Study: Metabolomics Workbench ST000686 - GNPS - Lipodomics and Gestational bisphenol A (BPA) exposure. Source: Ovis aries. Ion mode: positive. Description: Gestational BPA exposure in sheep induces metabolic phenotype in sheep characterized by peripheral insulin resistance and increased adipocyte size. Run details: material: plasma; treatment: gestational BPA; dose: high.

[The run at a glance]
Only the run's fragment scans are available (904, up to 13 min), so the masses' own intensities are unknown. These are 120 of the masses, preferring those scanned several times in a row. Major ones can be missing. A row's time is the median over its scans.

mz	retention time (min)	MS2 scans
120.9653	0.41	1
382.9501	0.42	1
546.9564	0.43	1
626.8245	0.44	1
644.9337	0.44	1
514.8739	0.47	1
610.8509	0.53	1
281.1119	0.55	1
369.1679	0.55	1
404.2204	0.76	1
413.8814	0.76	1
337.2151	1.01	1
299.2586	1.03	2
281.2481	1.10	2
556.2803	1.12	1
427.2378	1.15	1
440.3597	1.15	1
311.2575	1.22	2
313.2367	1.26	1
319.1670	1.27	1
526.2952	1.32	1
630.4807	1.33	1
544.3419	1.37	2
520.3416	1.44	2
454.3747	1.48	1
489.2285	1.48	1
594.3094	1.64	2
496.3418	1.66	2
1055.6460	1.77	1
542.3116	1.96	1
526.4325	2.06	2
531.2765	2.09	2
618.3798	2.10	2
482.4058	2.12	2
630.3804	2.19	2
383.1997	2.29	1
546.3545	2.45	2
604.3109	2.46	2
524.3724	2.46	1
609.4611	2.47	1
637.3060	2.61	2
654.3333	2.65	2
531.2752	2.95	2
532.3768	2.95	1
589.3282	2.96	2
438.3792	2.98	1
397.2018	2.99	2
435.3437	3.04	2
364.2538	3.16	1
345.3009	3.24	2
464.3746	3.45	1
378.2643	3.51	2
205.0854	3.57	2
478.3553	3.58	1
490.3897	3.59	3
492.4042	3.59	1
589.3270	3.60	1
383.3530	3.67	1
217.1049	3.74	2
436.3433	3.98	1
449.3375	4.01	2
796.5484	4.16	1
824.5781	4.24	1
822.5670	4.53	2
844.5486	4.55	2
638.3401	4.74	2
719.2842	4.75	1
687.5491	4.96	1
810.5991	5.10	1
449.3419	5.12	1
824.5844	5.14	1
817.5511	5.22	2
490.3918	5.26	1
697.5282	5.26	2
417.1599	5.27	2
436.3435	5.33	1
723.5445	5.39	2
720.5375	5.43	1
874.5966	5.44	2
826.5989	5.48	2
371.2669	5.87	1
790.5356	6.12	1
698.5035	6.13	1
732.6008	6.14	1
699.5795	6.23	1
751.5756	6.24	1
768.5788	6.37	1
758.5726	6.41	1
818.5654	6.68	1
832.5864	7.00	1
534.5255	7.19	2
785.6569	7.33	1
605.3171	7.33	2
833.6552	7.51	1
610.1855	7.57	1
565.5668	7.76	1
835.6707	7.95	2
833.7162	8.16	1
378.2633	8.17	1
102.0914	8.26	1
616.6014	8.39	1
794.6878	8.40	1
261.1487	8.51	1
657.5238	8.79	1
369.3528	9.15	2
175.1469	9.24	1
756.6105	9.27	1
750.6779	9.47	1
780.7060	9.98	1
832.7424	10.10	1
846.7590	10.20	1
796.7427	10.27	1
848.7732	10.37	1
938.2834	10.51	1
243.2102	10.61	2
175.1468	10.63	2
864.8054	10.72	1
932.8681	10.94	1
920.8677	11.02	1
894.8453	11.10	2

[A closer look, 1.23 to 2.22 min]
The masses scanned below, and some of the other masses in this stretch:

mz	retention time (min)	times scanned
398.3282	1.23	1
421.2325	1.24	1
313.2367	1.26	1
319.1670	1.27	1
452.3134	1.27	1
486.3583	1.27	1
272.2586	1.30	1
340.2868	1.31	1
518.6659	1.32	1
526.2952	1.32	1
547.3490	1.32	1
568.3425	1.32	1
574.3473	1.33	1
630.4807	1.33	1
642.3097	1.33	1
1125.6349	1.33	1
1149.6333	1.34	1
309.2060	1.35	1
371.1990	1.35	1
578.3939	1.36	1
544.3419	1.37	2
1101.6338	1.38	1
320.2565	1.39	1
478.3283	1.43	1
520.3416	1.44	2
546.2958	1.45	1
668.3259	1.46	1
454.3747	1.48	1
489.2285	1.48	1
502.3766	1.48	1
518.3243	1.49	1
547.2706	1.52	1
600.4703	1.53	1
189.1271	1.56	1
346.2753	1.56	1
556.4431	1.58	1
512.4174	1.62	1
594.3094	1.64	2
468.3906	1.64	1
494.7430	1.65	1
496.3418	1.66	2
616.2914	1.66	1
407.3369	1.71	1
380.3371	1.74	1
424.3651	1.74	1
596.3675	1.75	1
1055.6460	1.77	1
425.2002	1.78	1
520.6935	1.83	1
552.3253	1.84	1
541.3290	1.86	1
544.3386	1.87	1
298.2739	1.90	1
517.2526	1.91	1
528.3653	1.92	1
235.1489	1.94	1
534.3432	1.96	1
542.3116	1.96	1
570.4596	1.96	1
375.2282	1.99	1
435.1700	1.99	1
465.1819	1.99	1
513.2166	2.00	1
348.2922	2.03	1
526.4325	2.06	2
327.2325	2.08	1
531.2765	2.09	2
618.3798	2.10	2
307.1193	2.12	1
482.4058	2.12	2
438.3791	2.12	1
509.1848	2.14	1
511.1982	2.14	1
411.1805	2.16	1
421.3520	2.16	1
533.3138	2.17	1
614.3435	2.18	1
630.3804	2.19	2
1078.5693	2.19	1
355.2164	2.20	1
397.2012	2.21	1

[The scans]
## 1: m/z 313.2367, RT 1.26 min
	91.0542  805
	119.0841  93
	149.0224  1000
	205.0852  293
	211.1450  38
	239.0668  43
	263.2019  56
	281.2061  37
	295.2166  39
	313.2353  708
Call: Tentative composition C18H33O4+. Another ion of the same compound would help confirm this.

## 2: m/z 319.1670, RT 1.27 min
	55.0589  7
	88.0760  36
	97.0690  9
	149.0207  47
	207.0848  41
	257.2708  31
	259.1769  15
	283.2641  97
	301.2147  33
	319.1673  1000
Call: Composition C20H24NaO2+; not identified further. Another ion of the same compound would help confirm this.

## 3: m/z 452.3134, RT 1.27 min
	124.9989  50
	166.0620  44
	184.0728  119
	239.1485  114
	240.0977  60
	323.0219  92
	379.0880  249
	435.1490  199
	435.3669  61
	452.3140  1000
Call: Fragment formulas: 240.0977 C8H19NO5P+, 184.0728 C5H15NO4P+, 166.0620 C5H13NO3P+, 124.9989 C2H6O4P+. Tentative composition C22H47NO6P+.

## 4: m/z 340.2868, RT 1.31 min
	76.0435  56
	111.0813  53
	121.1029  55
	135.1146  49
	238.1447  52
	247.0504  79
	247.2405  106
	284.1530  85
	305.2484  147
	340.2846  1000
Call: Precursor loses H2O + NH3 to 305.2484. Assigned product ions: 305.2484 C20H33O2+, 247.2405 C18H31+, 111.0813 C7H11O+. Tentative composition C20H38NO3+.

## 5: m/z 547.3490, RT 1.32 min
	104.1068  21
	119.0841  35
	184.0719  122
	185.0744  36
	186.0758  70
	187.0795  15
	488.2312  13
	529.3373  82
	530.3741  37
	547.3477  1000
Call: Precursor loses H2O to 529.3373. Low-mass fragments fit 104.1068 C5H14NO+. Commonly read as 104.1068 (choline), though other structures fit.

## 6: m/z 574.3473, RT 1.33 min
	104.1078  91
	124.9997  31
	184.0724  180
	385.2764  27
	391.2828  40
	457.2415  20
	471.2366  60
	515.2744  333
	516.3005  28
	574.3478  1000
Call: Precursor loses C3H9N to 515.2744. Low-mass fragments fit 104.1078 C5H14NO+. Commonly read as 104.1078 (choline), though other structures fit.

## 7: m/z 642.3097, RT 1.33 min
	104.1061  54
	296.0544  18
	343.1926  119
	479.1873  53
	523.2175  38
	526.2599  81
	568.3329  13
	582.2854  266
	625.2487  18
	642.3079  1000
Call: Precursor loses C2H4O2 to 582.2854. [2M+NH4]+ of C19H20O4; a weak lead is Benzyl butyl phthalate, CCCCOC(=O)c1ccccc1C(=O)OCc1ccccc1 or something close to it. Another ion of the same compound would help confirm this. Estimated probability 0.53.

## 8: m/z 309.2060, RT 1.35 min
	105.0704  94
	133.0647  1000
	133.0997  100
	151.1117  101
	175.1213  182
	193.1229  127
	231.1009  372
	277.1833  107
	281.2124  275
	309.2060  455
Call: Fragment formulas: 281.2124 C17H29O3+, 193.1229 C12H17O2+, 151.1117 C10H15O+, 133.0997 C10H13+, 133.0647 C9H9O+, 105.0704 C8H9+. Tentative composition C18H29O4+. Estimated probability 0.52.

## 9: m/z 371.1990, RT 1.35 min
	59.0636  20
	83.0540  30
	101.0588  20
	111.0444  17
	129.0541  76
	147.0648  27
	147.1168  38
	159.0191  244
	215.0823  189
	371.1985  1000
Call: Low-mass fragments fit 147.1168 C11H15+. Tentative formulas, best first: C21H27N2O4+ 0.18.

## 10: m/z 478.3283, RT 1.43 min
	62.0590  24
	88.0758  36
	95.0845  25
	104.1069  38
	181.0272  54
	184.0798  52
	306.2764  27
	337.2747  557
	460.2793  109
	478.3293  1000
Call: Low-mass fragments fit 104.1069 C5H14NO+, 88.0758 C4H10NO+. Tentative formulas, best first: C24H49NO6P+ 0.22.

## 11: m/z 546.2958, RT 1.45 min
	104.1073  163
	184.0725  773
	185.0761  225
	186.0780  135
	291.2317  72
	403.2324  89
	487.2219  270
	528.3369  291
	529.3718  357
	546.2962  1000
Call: Precursor loses C3H9N to 487.2219. Low-mass fragments fit 104.1073 C5H14NO+. Commonly read as 104.1073 (choline), though other structures fit.

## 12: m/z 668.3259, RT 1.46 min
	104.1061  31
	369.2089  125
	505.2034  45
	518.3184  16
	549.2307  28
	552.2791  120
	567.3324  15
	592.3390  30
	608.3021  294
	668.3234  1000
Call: Precursor loses C2H4O2 to 608.3021. Low-mass fragments fit 104.1061 C5H14NO+.

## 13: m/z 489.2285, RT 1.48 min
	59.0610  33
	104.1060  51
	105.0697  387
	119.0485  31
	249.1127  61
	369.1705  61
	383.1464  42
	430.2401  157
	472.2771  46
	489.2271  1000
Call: Low-mass fragments fit 105.0697 C8H9+, 104.1060 C5H14NO+, 59.0610 C2H7N2+.

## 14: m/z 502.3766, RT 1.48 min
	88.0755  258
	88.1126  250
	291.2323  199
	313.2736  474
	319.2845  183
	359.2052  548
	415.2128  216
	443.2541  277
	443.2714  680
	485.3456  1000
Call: Precursor loses NH3 to 485.3456. Peaks explained: 485.3456 C27H49O7+, 359.2052 C18H31O7+, 313.2736 C19H37O3+. Tentative composition C27H52NO7+. Estimated probability 0.52.

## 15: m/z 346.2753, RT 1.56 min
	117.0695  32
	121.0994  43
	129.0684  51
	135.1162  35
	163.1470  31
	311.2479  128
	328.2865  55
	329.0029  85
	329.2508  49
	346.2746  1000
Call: Tentative composition C22H36NO2+. This scan alone may not settle the call.

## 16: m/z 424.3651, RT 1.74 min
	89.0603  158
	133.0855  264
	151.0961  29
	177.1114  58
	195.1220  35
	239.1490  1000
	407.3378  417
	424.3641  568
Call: Precursor loses NH3 to 407.3378. Peaks explained: 407.3378 C22H47O6+, 239.1490 C10H23O6+. [M+NH4]+ of C22H46O6; probably Laureth-5, CCCCCCCCCCCCOCCOCCOCCOCCOCCO or a near isomer. Estimated probability 0.78. Likely class: Organooxygen compounds.

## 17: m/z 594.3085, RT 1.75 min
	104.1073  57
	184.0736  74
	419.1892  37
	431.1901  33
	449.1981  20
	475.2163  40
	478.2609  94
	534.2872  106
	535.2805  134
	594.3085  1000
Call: Precursor loses C2H4O2 to 534.2872. Low-mass fragments fit 104.1073 C5H14NO+. Commonly read as 104.1073 (choline), though other structures fit.

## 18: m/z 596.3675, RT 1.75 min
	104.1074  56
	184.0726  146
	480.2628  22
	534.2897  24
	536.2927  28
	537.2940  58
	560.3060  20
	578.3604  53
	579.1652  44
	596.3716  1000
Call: Precursor loses C3H9N to 537.2940. Low-mass fragments fit 104.1074 C5H14NO+. Commonly read as 104.1074 (choline), though other structures fit. Tentative formulas, best first: C32H51N3NaO6+ 0.15. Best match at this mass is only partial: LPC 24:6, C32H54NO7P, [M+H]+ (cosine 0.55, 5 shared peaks).

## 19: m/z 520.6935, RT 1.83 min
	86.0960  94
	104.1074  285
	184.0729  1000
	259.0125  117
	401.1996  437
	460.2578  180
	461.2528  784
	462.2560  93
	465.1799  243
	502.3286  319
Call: Low-mass fragments fit 104.1074 C5H14NO+, 86.0960 C5H12N+. Commonly read as 104.1074 (choline), though other structures fit.

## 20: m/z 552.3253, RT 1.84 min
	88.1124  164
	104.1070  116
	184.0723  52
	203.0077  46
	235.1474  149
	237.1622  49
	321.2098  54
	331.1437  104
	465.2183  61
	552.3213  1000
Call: Low-mass fragments fit 104.1070 C5H14NO+, 88.1124 C5H14N+. Commonly read as 104.1070 (choline), though other structures fit.

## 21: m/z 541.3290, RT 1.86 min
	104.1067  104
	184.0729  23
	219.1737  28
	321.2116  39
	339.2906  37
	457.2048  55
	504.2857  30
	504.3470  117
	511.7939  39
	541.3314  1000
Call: Low-mass fragments fit 104.1067 C5H14NO+. Commonly read as 104.1067 (choline), though other structures fit.

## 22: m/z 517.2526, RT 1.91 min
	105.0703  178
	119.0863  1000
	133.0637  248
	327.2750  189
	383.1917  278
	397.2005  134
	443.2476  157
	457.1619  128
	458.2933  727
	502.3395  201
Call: Precursor loses C2H2O3 to 443.2476. Low-mass fragments fit 119.0863 C9H11+, 105.0703 C8H9+.

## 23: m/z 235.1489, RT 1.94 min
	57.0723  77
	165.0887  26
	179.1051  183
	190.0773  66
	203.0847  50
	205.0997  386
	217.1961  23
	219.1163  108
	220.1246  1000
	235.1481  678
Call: Fragments: 219.1163 C17H15+, 205.0997 C16H13+. Tentative composition C18H19+. Estimated probability 0.70.

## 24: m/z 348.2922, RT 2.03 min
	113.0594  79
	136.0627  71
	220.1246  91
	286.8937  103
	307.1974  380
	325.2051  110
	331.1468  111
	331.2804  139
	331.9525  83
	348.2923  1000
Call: Tentative composition C22H38NO2+. This scan alone may not settle the call.

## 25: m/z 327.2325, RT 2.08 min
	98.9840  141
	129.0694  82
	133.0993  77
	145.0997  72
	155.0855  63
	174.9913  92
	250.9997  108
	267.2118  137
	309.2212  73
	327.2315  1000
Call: Precursor loses H2O to 309.2212, C2H4O2 to 267.2118. Fragments: 309.2212 C22H29O+, 267.2118 C20H27+, 155.0855 C12H11+, 145.0997 C11H13+, 129.0694 C10H9+. Tentative composition C22H31O2+. Estimated probability 0.66.

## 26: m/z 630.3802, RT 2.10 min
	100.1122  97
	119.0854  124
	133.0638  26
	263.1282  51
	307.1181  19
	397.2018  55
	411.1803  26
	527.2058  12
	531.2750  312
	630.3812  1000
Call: Low-mass fragments fit 119.0854 C9H11+, 100.1122 C6H14N+. Tentative formulas, best first: C39H52NO6+ 0.14; C32H57NO9P+ 0.09.

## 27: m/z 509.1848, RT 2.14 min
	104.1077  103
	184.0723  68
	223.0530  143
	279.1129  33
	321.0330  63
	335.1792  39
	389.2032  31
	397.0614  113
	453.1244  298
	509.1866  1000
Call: Low-mass fragments fit 104.1077 C5H14NO+. Commonly read as 104.1077 (choline), though other structures fit.

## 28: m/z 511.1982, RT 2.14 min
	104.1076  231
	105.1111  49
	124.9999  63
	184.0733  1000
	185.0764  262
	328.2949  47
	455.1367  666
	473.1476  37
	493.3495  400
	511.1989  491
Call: Precursor loses C4H8 to 455.1367. Low-mass fragments fit 104.1076 C5H14NO+. Commonly read as 104.1076 (choline), though other structures fit.

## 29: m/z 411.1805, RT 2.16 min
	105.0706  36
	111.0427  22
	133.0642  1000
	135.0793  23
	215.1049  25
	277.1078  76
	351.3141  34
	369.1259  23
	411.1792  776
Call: Assigned ions: 277.1078 C15H17O5+, 133.0642 C9H9O+. Tentative composition C24H27O6+. Estimated probability 0.53.
Possible structures for C24H26O6 [M+H]+ (probability): 0.05 CCc1ccc(C(=O)OC2COC3C(OC(=O)c4ccc(CC)cc4)COC23)cc1; 0.04 Cc1cc(C)cc(C(=O)OC2COC3C2OC2OC(c4cc(C)cc(C)c4)OC23)c1 (in silico); 0.03 Cc1cc(C)cc(C(=O)OC2COC3C(OC(=O)c4cc(C)cc(C)c4)COC23)c1 (in silico); 0.88 none of these

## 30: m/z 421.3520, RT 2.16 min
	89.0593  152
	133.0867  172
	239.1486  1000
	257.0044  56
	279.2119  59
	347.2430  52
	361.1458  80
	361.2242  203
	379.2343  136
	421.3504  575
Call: Ion C23H49O6+, likely [M+H]+ of C23H48O6; structure open. Estimated probability 0.76. Likely class: Organooxygen compounds. This scan alone may not settle the call.

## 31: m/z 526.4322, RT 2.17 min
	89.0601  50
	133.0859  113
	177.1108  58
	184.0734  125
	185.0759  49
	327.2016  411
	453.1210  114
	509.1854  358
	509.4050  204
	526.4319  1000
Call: Precursor loses NH3 to 509.4050. Low-mass fragments fit 89.0601 C4H9O2+.

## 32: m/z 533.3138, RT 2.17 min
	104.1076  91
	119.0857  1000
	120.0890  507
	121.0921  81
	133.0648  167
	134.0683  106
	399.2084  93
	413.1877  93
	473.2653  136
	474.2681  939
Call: Low-mass fragments fit 119.0857 C9H11+, 104.1076 C5H14NO+.

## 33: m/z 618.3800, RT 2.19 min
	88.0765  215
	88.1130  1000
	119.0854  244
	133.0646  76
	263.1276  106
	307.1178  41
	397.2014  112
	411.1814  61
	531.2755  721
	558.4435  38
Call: Low-mass fragments fit 119.0854 C9H11+, 88.1130 C5H14N+, 88.0765 C4H10NO+. Tentative formulas, best first: C38H52NO6+ 0.12.

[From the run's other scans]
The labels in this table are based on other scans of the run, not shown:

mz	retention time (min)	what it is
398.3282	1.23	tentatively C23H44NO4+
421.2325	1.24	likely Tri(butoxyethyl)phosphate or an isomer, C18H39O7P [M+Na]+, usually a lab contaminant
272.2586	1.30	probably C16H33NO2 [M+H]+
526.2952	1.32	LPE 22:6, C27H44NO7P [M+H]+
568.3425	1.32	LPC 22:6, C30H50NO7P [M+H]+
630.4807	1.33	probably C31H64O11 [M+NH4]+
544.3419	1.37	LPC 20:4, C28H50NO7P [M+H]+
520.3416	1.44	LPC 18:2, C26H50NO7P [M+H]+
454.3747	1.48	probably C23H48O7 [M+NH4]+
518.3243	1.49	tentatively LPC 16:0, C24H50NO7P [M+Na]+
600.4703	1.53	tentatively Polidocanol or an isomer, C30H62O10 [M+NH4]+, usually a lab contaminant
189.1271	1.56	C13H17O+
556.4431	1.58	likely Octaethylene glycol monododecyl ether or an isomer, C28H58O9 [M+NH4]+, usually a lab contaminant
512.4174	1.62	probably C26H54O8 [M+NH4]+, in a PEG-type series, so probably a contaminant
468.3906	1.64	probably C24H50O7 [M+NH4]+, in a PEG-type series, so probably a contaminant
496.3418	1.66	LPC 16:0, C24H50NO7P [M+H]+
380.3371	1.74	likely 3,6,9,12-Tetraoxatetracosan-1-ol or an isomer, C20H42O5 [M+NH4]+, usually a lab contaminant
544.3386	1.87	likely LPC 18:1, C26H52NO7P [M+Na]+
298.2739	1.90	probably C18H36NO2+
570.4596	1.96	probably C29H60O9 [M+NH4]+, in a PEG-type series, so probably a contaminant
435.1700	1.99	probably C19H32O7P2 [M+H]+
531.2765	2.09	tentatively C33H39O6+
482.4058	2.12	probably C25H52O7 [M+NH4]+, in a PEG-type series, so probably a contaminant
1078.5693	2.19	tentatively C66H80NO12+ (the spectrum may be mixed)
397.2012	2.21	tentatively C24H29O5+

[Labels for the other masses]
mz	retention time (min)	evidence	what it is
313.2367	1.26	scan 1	tentatively C18H33O4+
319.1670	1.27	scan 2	probably C20H24NaO2+
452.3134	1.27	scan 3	tentatively C22H47NO6P+
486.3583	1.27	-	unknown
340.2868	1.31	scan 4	tentatively C20H38NO3+
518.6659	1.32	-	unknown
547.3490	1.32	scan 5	unknown
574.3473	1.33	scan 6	unknown
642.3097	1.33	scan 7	tentatively Benzyl butyl phthalate or an isomer, C19H20O4 [2M+NH4]+, usually a lab contaminant
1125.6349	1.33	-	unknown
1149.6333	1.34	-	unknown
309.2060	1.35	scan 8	tentatively C18H29O4+
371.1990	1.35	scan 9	unknown
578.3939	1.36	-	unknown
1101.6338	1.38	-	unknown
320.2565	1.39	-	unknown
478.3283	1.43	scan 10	unknown
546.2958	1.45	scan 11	unknown
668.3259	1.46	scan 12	unknown
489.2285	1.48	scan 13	unknown
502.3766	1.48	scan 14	tentatively C27H52NO7+
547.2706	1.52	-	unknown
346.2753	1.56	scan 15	tentatively C22H36NO2+
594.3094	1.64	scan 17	unknown
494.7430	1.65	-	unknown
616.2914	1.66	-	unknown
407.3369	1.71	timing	probably [M+H]+ of the molecule that gives 424.3651 (likely Laureth-5 or an isomer), usually a lab contaminant
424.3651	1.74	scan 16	likely Laureth-5 or an isomer, C22H46O6 [M+NH4]+, usually a lab contaminant
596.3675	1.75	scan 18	unknown
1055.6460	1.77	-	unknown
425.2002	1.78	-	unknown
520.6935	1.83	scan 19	unknown
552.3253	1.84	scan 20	unknown
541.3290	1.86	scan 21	unknown
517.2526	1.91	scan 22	unknown
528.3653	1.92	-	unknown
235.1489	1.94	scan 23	tentatively C18H19+
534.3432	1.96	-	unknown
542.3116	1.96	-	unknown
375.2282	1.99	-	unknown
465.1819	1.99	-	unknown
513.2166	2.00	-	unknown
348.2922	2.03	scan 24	tentatively C22H38NO2+
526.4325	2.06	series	probably an ethoxylated polymer, in a series with steps of C2H4O
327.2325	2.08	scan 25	tentatively C22H31O2+
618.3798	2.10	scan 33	unknown
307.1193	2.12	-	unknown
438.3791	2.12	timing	probably [M+NH4]+ of the molecule that gives 421.3520 (C23H48O6)
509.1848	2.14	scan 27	unknown
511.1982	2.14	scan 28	unknown
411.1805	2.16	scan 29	tentatively C24H27O6+
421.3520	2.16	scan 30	probably C23H48O6 [M+H]+
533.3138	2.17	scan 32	unknown
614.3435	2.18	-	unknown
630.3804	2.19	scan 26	unknown
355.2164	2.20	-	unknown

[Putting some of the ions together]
- At 1.74 min, 2 masses probably come from one molecule, likely Laureth-5 or an isomer (C22H46O6), usually a lab contaminant: 424.3651 [M+NH4]+ and 407.3369 [M+H]+.
- At 2.16 min, 2 masses probably come from one molecule, C23H48O6: 421.3520 [M+H]+ and 438.3791 [M+NH4]+.